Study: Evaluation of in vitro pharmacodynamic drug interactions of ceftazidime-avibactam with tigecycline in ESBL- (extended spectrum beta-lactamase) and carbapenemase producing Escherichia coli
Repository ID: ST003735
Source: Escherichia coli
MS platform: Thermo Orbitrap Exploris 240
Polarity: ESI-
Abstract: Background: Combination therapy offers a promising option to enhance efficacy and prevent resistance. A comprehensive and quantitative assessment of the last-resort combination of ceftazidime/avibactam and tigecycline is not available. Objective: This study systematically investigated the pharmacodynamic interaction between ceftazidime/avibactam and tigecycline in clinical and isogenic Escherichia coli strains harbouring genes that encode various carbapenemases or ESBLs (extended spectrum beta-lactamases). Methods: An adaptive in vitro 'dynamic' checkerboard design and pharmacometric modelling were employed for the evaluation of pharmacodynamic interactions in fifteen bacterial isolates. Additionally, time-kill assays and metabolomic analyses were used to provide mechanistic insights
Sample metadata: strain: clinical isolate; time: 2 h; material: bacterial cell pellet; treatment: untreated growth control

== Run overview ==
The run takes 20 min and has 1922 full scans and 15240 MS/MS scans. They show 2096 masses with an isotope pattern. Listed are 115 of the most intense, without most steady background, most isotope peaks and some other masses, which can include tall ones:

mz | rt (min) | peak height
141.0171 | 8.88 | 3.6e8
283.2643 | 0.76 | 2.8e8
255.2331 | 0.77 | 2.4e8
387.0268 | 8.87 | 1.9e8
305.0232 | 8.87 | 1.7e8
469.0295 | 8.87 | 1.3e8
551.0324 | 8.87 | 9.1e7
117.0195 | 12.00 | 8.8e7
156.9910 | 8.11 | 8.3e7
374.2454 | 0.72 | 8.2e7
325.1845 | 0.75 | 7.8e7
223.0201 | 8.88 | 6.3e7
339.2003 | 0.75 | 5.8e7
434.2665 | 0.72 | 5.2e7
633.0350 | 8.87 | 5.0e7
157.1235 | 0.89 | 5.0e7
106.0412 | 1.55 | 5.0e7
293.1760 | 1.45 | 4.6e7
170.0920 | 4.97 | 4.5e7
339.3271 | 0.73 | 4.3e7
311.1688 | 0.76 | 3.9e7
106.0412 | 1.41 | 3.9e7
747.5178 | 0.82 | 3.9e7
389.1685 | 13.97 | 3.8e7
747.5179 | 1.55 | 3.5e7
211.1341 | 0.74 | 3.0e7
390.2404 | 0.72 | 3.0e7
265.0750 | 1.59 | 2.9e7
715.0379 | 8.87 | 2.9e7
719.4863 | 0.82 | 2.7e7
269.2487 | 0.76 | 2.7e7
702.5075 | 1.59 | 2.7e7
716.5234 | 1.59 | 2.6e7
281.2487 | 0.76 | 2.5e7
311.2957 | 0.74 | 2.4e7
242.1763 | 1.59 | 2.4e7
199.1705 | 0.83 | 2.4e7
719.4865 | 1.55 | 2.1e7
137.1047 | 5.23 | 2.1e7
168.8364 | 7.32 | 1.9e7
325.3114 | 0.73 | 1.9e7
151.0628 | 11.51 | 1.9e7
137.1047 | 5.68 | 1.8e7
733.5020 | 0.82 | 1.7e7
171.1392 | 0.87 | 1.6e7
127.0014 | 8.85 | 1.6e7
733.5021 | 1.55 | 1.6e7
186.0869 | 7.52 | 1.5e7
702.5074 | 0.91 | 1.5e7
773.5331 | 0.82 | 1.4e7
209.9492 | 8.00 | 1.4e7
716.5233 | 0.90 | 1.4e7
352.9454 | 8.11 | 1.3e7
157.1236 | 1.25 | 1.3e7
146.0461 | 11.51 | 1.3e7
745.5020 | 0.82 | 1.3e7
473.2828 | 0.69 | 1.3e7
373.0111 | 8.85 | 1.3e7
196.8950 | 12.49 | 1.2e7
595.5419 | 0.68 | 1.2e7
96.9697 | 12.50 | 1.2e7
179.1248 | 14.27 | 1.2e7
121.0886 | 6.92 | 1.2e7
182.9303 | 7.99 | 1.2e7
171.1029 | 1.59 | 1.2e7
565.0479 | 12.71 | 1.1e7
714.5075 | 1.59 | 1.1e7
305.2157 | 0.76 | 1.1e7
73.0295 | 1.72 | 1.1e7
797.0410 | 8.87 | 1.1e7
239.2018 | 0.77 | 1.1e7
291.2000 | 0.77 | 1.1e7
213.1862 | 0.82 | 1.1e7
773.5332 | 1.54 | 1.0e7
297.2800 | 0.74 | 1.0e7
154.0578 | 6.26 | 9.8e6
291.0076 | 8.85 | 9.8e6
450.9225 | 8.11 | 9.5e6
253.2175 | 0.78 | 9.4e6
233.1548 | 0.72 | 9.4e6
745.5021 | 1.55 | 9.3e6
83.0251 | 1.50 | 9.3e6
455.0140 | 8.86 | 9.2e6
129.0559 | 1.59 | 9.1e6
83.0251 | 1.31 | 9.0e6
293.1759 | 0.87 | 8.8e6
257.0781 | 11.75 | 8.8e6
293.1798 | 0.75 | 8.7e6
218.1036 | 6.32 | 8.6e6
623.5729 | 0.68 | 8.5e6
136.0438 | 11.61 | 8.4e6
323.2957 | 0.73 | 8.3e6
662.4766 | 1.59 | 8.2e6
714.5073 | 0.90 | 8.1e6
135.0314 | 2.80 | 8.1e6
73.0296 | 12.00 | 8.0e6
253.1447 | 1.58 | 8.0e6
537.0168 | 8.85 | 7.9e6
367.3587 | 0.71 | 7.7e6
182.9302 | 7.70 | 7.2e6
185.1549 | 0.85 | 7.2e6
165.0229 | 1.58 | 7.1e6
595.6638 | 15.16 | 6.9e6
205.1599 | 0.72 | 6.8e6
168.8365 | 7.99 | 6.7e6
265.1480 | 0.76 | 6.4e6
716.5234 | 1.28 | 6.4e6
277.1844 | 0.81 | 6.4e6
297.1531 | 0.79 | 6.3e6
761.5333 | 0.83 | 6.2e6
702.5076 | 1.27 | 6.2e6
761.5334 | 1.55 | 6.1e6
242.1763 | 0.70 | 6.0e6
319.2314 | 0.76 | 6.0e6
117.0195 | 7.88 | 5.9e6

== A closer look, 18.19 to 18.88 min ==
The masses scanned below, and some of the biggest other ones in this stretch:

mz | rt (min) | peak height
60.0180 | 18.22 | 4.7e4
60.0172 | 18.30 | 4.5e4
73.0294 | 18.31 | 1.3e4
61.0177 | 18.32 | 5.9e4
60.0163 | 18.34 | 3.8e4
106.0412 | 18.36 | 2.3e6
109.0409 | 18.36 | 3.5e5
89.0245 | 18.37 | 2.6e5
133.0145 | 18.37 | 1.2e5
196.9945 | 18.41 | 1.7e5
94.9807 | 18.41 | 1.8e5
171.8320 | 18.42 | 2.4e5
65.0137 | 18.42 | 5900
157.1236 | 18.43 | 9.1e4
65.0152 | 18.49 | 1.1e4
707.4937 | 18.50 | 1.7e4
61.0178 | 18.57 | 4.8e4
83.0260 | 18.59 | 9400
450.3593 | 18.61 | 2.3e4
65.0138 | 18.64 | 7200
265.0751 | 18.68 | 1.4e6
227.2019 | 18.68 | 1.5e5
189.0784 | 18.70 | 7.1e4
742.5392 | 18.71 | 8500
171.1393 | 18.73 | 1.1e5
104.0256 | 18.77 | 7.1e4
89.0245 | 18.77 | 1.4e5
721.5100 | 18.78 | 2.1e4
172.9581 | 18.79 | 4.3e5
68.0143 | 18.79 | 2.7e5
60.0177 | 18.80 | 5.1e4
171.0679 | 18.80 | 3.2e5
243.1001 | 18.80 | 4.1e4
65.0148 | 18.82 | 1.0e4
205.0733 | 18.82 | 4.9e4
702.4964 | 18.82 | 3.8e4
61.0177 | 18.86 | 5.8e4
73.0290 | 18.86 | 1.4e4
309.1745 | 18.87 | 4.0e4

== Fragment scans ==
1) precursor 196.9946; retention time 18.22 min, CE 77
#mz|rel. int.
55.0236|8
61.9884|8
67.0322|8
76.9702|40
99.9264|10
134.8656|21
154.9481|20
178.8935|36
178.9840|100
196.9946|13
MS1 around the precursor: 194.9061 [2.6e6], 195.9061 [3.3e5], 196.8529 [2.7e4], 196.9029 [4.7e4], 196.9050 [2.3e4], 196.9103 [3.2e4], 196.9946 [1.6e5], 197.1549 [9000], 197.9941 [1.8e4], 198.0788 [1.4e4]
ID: Likely inorganic or metal-containing ion.

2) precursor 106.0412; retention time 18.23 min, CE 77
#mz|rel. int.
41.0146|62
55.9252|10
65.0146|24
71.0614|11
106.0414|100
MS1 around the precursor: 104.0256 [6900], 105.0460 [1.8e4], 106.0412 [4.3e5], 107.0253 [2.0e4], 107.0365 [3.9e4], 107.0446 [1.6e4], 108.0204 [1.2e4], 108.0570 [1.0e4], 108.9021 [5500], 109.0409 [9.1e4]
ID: Likely formula C5H5N3 ([M-H]-, ion C5H4N3-).
Annotated peaks: 65.0146: C3HN2- (loss of C2H3N) | 106.0414: C5H4N3- (precursor)

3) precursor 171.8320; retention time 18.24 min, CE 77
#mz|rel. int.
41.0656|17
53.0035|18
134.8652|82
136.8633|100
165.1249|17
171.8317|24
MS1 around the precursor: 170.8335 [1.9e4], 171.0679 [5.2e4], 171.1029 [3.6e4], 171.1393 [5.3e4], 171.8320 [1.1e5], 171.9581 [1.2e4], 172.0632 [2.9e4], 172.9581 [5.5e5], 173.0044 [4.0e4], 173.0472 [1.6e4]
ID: Likely inorganic or metal-containing ion. This scan alone may not settle the call.

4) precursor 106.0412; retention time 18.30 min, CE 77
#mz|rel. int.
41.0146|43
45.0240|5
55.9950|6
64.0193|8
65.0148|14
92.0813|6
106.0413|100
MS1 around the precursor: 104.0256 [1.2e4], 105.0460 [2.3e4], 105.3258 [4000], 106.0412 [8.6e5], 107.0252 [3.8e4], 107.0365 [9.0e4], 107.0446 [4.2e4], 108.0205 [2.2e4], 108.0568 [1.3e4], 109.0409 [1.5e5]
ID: Likely formula C5H5N3 ([M-H]-, ion C5H4N3-).
Annotated peaks: 64.0193: C4H2N- (loss of CH2N2) | 65.0148: C3HN2- (loss of C2H3N) | 106.0413: C5H4N3- (precursor)
Candidates for C5H5N3 [M-H]-, with the chance of each: 5-ethynyl-1H-imidazol-2-amine, C#Cc1cnc(N)[nH]1 (10%) | CC(CC#N)=NC#N (in silico) (4%) | something else (86%)

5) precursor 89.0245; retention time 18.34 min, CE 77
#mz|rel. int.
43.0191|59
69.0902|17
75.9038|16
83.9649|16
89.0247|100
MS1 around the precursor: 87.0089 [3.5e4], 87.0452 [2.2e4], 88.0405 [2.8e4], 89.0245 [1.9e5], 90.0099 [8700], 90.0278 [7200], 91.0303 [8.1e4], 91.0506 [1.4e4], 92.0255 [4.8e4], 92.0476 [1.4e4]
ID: Ion formula C3H5O3-; adduct and structure open.
Annotated peaks: 43.0191: C2H3O- (loss of CH2O2) | 89.0247: C3H5O3- (precursor)

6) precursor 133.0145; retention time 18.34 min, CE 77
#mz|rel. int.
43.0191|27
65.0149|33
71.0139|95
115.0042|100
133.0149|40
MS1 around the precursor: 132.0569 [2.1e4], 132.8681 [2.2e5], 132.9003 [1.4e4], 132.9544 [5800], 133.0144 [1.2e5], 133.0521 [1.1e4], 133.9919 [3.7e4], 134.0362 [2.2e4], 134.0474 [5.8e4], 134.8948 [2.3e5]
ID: Ion formula C4H5O5-; adduct and structure open.
Annotated peaks: 43.0191: C2H3O- (loss of C2H2O4) | 71.0139: C3H3O2- (loss of CH2O3) | 115.0042: C4H3O4- (loss of H2O) | 133.0149: C4H5O5- (precursor)

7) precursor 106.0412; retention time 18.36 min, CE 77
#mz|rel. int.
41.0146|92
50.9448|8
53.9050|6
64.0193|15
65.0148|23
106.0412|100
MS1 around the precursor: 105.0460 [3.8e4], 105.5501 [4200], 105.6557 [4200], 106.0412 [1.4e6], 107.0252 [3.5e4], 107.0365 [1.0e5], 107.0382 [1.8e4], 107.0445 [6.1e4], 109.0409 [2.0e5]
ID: Ion formula C5H4N3-; adduct and structure open.
Annotated peaks: 64.0193: C4H2N- (loss of CH2N2) | 65.0148: C3HN2- (loss of C2H3N) | 106.0412: C5H4N3- (precursor)

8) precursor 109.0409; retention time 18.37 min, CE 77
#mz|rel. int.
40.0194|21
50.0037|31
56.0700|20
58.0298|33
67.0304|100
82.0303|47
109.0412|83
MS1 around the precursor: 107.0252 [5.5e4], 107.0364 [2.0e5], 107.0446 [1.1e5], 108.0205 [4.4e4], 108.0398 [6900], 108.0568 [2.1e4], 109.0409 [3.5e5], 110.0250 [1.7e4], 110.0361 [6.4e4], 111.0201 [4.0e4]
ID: Likely formula C5H6N2O ([M-H]-, ion C5H5N2O-).
Annotated peaks: 40.0194: C2H2N- (loss of C3H3NO) | 50.0037: C3N- (loss of C2H5NO) | 67.0304: C3H3N2- (loss of C2H2O) | 82.0303: C4H4NO- (loss of HCN) | 109.0412: C5H5N2O- (precursor)
Candidates for C5H6N2O [M-H]-, with the chance of each: N-[(Z)-2-cyanoethenyl]acetamide, CC(=O)NC=CC#N (31%) | N-(1-cyanoethenyl)acetamide, C=C(C#N)NC(C)=O (12%) | 1-Acetylimidazole, CC(=O)n1ccnc1 (4%) | something else (53%)

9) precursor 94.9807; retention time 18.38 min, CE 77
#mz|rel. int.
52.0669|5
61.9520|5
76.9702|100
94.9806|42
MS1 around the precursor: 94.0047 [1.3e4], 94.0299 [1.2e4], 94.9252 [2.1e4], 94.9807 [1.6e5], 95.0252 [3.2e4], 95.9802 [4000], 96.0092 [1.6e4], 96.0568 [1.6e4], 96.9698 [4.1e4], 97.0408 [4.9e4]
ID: Ion formula CH3O3S-; adduct and structure open.
Annotated peaks: 76.9702: CHO2S- (loss of H2O) | 94.9806: CH3O3S- (precursor)
Candidates for CH4O3S [M-H]-, with the chance of each: C=S(=O)(O)O (8%) | Methanesulfonic acid, CS(=O)(=O)O (6%) | hydroxymethanesulfinic acid, O=S(O)CO (3%) | something else (83%)

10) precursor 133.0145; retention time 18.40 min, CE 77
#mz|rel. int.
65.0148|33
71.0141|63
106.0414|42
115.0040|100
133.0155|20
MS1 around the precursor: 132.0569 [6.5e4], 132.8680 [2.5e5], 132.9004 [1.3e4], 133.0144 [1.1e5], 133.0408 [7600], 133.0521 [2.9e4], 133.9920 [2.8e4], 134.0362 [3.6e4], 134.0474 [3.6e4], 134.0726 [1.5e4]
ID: Ion formula C4H5O5-; adduct and structure open.
Annotated peaks: 71.0141: C3H3O2- (loss of CH2O3) | 115.0040: C4H3O4- (loss of H2O) | 133.0155: C4H5O5- (precursor)

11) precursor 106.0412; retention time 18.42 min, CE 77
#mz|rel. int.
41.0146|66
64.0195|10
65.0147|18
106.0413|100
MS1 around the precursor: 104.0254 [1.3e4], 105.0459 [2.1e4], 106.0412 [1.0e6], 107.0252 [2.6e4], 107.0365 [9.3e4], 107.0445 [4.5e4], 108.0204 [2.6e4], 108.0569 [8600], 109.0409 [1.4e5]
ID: Likely formula C5H5N3 ([M-H]-, ion C5H4N3-).
Annotated peaks: 64.0195: C4H2N- (loss of CH2N2) | 65.0147: C3HN2- (loss of C2H3N) | 106.0413: C5H4N3- (precursor)
Candidates for C5H5N3 [M-H]-, with the chance of each: 5-ethynyl-1H-imidazol-2-amine, C#Cc1cnc(N)[nH]1 (10%) | CC(CC#N)=NC#N (in silico) (4%) | something else (86%)

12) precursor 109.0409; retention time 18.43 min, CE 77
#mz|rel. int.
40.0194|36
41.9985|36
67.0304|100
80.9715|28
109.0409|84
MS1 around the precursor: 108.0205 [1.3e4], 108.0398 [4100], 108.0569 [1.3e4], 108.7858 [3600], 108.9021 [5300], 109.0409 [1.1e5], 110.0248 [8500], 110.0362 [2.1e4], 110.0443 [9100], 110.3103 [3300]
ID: Likely formula C5H6N2O ([M-H]-, ion C5H5N2O-).
Annotated peaks: 40.0194: C2H2N- (loss of C3H3NO) | 41.9985: CNO- (loss of C4H5N) | 67.0304: C3H3N2- (loss of C2H2O) | 109.0409: C5H5N2O- (precursor)
Candidates for C5H6N2O [M-H]-, with the chance of each: 1-Acetylimidazole, CC(=O)n1ccnc1 (36%) | 4-amino-1H-pyridin-2-one, Nc1cc[nH]c(=O)c1 (3%) | something else (61%)

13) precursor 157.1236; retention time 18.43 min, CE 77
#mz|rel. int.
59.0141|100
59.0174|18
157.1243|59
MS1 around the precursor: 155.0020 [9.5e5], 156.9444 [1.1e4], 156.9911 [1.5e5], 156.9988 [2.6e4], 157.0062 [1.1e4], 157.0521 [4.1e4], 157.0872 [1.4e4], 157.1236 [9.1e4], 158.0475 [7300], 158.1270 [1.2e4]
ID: Likely formula C9H18O2 ([M-H]-, ion C9H17O2-).
Annotated peaks: 59.0141: C2H3O2- (loss of C7H14) | 157.1243: C9H17O2- (precursor)

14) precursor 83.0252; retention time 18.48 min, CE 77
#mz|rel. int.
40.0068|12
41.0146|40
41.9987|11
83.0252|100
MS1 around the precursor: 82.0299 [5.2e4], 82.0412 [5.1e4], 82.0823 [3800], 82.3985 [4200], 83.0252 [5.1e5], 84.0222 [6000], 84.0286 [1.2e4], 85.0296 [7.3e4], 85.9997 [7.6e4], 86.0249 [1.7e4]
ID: Likely formula C3H4N2O ([M-H]-, ion C3H3N2O-).
Annotated peaks: 41.9987: CNO- (loss of C2H3N) | 83.0252: C3H3N2O- (precursor)
Candidates for C3H4N2O [M-H]-, with the chance of each: N-cyanoacetamide, CC(=O)NC#N (31%) | something else (69%)

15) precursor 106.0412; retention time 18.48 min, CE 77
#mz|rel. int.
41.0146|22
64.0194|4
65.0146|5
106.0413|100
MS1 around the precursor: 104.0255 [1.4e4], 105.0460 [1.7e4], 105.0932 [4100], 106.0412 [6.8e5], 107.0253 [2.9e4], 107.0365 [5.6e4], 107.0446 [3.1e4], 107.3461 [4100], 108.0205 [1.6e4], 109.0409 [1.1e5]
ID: Likely formula C5H5N3 ([M-H]-, ion C5H4N3-).
Annotated peaks: 64.0194: C4H2N- (loss of CH2N2) | 65.0146: C3HN2- (loss of C2H3N) | 106.0413: C5H4N3- (precursor)
Candidates for C5H5N3 [M-H]-, with the chance of each: 5-ethynyl-1H-imidazol-2-amine, C#Cc1cnc(N)[nH]1 (10%) | CC(CC#N)=NC#N (in silico) (4%) | something else (86%)

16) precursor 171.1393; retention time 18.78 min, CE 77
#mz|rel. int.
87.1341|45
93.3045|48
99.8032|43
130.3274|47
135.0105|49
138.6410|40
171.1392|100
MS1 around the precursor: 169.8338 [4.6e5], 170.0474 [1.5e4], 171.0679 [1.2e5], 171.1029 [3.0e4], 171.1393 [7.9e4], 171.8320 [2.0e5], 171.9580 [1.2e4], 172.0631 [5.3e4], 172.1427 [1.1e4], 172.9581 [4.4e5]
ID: Ion formula C10H19O2-; adduct and structure open. This scan alone may not settle the call. Some main peaks are unassigned, so the spectrum may be mixed. The spectrum may be mixed.

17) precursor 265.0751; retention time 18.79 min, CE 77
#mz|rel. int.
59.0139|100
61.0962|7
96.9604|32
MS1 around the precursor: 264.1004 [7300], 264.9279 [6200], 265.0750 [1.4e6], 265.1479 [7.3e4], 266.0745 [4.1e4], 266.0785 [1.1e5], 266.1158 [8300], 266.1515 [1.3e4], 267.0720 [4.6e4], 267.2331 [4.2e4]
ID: Ion formula C10H17O6S-; adduct and structure open. This scan alone may not settle the call.
Annotated peaks: 59.0139: C2H3O2- | 96.9604: HO4S-

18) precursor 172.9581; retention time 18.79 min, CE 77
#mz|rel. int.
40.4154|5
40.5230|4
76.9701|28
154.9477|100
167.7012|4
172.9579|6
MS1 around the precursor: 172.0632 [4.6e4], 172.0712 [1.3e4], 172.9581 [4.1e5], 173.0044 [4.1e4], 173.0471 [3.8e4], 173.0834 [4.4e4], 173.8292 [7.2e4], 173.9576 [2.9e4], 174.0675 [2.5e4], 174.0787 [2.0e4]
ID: Ion formula probably C2H5O5S2-. This scan alone may not settle the call.
Annotated peaks: 76.9701: CHO2S- (loss of CH4O3S) | 154.9477: C2H3O4S2- (loss of H2O) | 172.9579: C2H5O5S2- (precursor)

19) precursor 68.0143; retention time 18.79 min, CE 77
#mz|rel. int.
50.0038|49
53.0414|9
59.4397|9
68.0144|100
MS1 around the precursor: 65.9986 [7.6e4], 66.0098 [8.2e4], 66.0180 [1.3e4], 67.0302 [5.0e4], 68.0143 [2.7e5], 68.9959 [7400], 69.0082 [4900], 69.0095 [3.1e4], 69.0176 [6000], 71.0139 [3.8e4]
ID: Likely formula C3H3NO ([M-H]-, ion C3H2NO-).
Annotated peaks: 50.0038: C3N- (loss of H2O) | 68.0144: C3H2NO- (precursor)

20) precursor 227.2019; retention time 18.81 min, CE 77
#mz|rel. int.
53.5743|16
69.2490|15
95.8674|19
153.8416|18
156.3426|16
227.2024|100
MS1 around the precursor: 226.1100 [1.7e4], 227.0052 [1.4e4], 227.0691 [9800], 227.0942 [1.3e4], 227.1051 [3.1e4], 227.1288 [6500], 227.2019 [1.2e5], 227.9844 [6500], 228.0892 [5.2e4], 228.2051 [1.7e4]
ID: Ion formula probably C14H27O2-. This scan alone may not settle the call.

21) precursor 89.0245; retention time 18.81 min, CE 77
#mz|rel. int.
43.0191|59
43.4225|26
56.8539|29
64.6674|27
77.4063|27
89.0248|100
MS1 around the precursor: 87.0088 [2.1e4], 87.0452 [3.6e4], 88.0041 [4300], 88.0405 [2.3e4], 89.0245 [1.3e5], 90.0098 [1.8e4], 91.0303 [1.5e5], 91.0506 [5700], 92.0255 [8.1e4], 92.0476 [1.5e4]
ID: Ion formula C3H5O3-; adduct and structure open. This scan alone may not settle the call.

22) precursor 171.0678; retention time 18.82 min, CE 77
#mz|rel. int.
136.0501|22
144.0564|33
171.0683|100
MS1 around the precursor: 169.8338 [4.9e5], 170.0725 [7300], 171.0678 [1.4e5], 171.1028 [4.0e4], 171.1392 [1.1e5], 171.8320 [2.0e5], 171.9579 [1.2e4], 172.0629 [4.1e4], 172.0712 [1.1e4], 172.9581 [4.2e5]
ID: Likely formula C9H8N4 ([M-H]-, ion C9H7N4-). This scan alone may not settle the call. The spectrum may be mixed.
Annotated peaks: 144.0564: C8H6N3- (loss of HCN) | 171.0683: C9H7N4- (precursor)

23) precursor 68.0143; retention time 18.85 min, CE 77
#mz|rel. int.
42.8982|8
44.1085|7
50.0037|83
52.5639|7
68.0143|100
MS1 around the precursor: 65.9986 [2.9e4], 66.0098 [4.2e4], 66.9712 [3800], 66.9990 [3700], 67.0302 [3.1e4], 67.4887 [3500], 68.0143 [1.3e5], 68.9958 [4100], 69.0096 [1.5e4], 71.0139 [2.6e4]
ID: Likely formula C3H3NO ([M-H]-, ion C3H2NO-). This scan alone may not settle the call.
Annotated peaks: 50.0037: C3N- (loss of H2O) | 68.0143: C3H2NO- (precursor)

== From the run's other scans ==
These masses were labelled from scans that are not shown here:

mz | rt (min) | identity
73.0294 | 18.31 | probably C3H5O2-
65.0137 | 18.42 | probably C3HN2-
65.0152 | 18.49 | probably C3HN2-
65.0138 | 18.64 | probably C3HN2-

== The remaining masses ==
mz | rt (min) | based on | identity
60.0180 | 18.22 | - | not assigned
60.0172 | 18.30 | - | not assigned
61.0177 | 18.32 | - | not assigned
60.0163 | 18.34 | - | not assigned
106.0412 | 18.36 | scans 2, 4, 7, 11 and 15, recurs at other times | probably C5H5N3 [M-H]- (perhaps background, or a peak's tail)
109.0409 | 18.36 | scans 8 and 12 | probably C5H6N2O [M-H]-
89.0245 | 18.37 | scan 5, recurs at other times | C3H5O3- (perhaps background, or a peak's tail)
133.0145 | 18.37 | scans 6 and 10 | C4H5O5-
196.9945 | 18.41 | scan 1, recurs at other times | probably an inorganic or metal-containing ion (perhaps background, or a peak's tail)
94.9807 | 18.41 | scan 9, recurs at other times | CH3O3S- (perhaps background, or a peak's tail)
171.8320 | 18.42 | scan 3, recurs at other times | probably an inorganic or metal-containing ion (perhaps background, or a peak's tail)
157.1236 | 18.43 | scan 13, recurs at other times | probably C9H18O2 [M-H]- (perhaps background, or a peak's tail)
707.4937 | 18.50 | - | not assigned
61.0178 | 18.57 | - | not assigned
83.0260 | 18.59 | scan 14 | probably C3H4N2O [M-H]-
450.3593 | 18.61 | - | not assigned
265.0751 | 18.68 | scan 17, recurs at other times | probably C10H17O6S- (perhaps background, or a peak's tail)
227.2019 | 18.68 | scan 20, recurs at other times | tentatively C14H27O2- (perhaps background, or a peak's tail)
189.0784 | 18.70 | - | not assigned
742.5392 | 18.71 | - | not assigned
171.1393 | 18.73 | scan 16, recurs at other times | probably C10H19O2- (the spectrum may be mixed) (perhaps background, or a peak's tail)
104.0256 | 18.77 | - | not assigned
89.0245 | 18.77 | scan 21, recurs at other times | probably C3H5O3- (perhaps background, or a peak's tail)
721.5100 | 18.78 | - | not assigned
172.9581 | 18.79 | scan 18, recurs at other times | tentatively C2H5O5S2- (perhaps background, or a peak's tail)
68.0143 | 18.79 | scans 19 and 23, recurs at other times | probably C3H3NO [M-H]- (perhaps background, or a peak's tail)
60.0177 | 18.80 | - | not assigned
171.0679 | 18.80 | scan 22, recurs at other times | probably C9H8N4 [M-H]- (the spectrum may be mixed) (perhaps background, or a peak's tail)
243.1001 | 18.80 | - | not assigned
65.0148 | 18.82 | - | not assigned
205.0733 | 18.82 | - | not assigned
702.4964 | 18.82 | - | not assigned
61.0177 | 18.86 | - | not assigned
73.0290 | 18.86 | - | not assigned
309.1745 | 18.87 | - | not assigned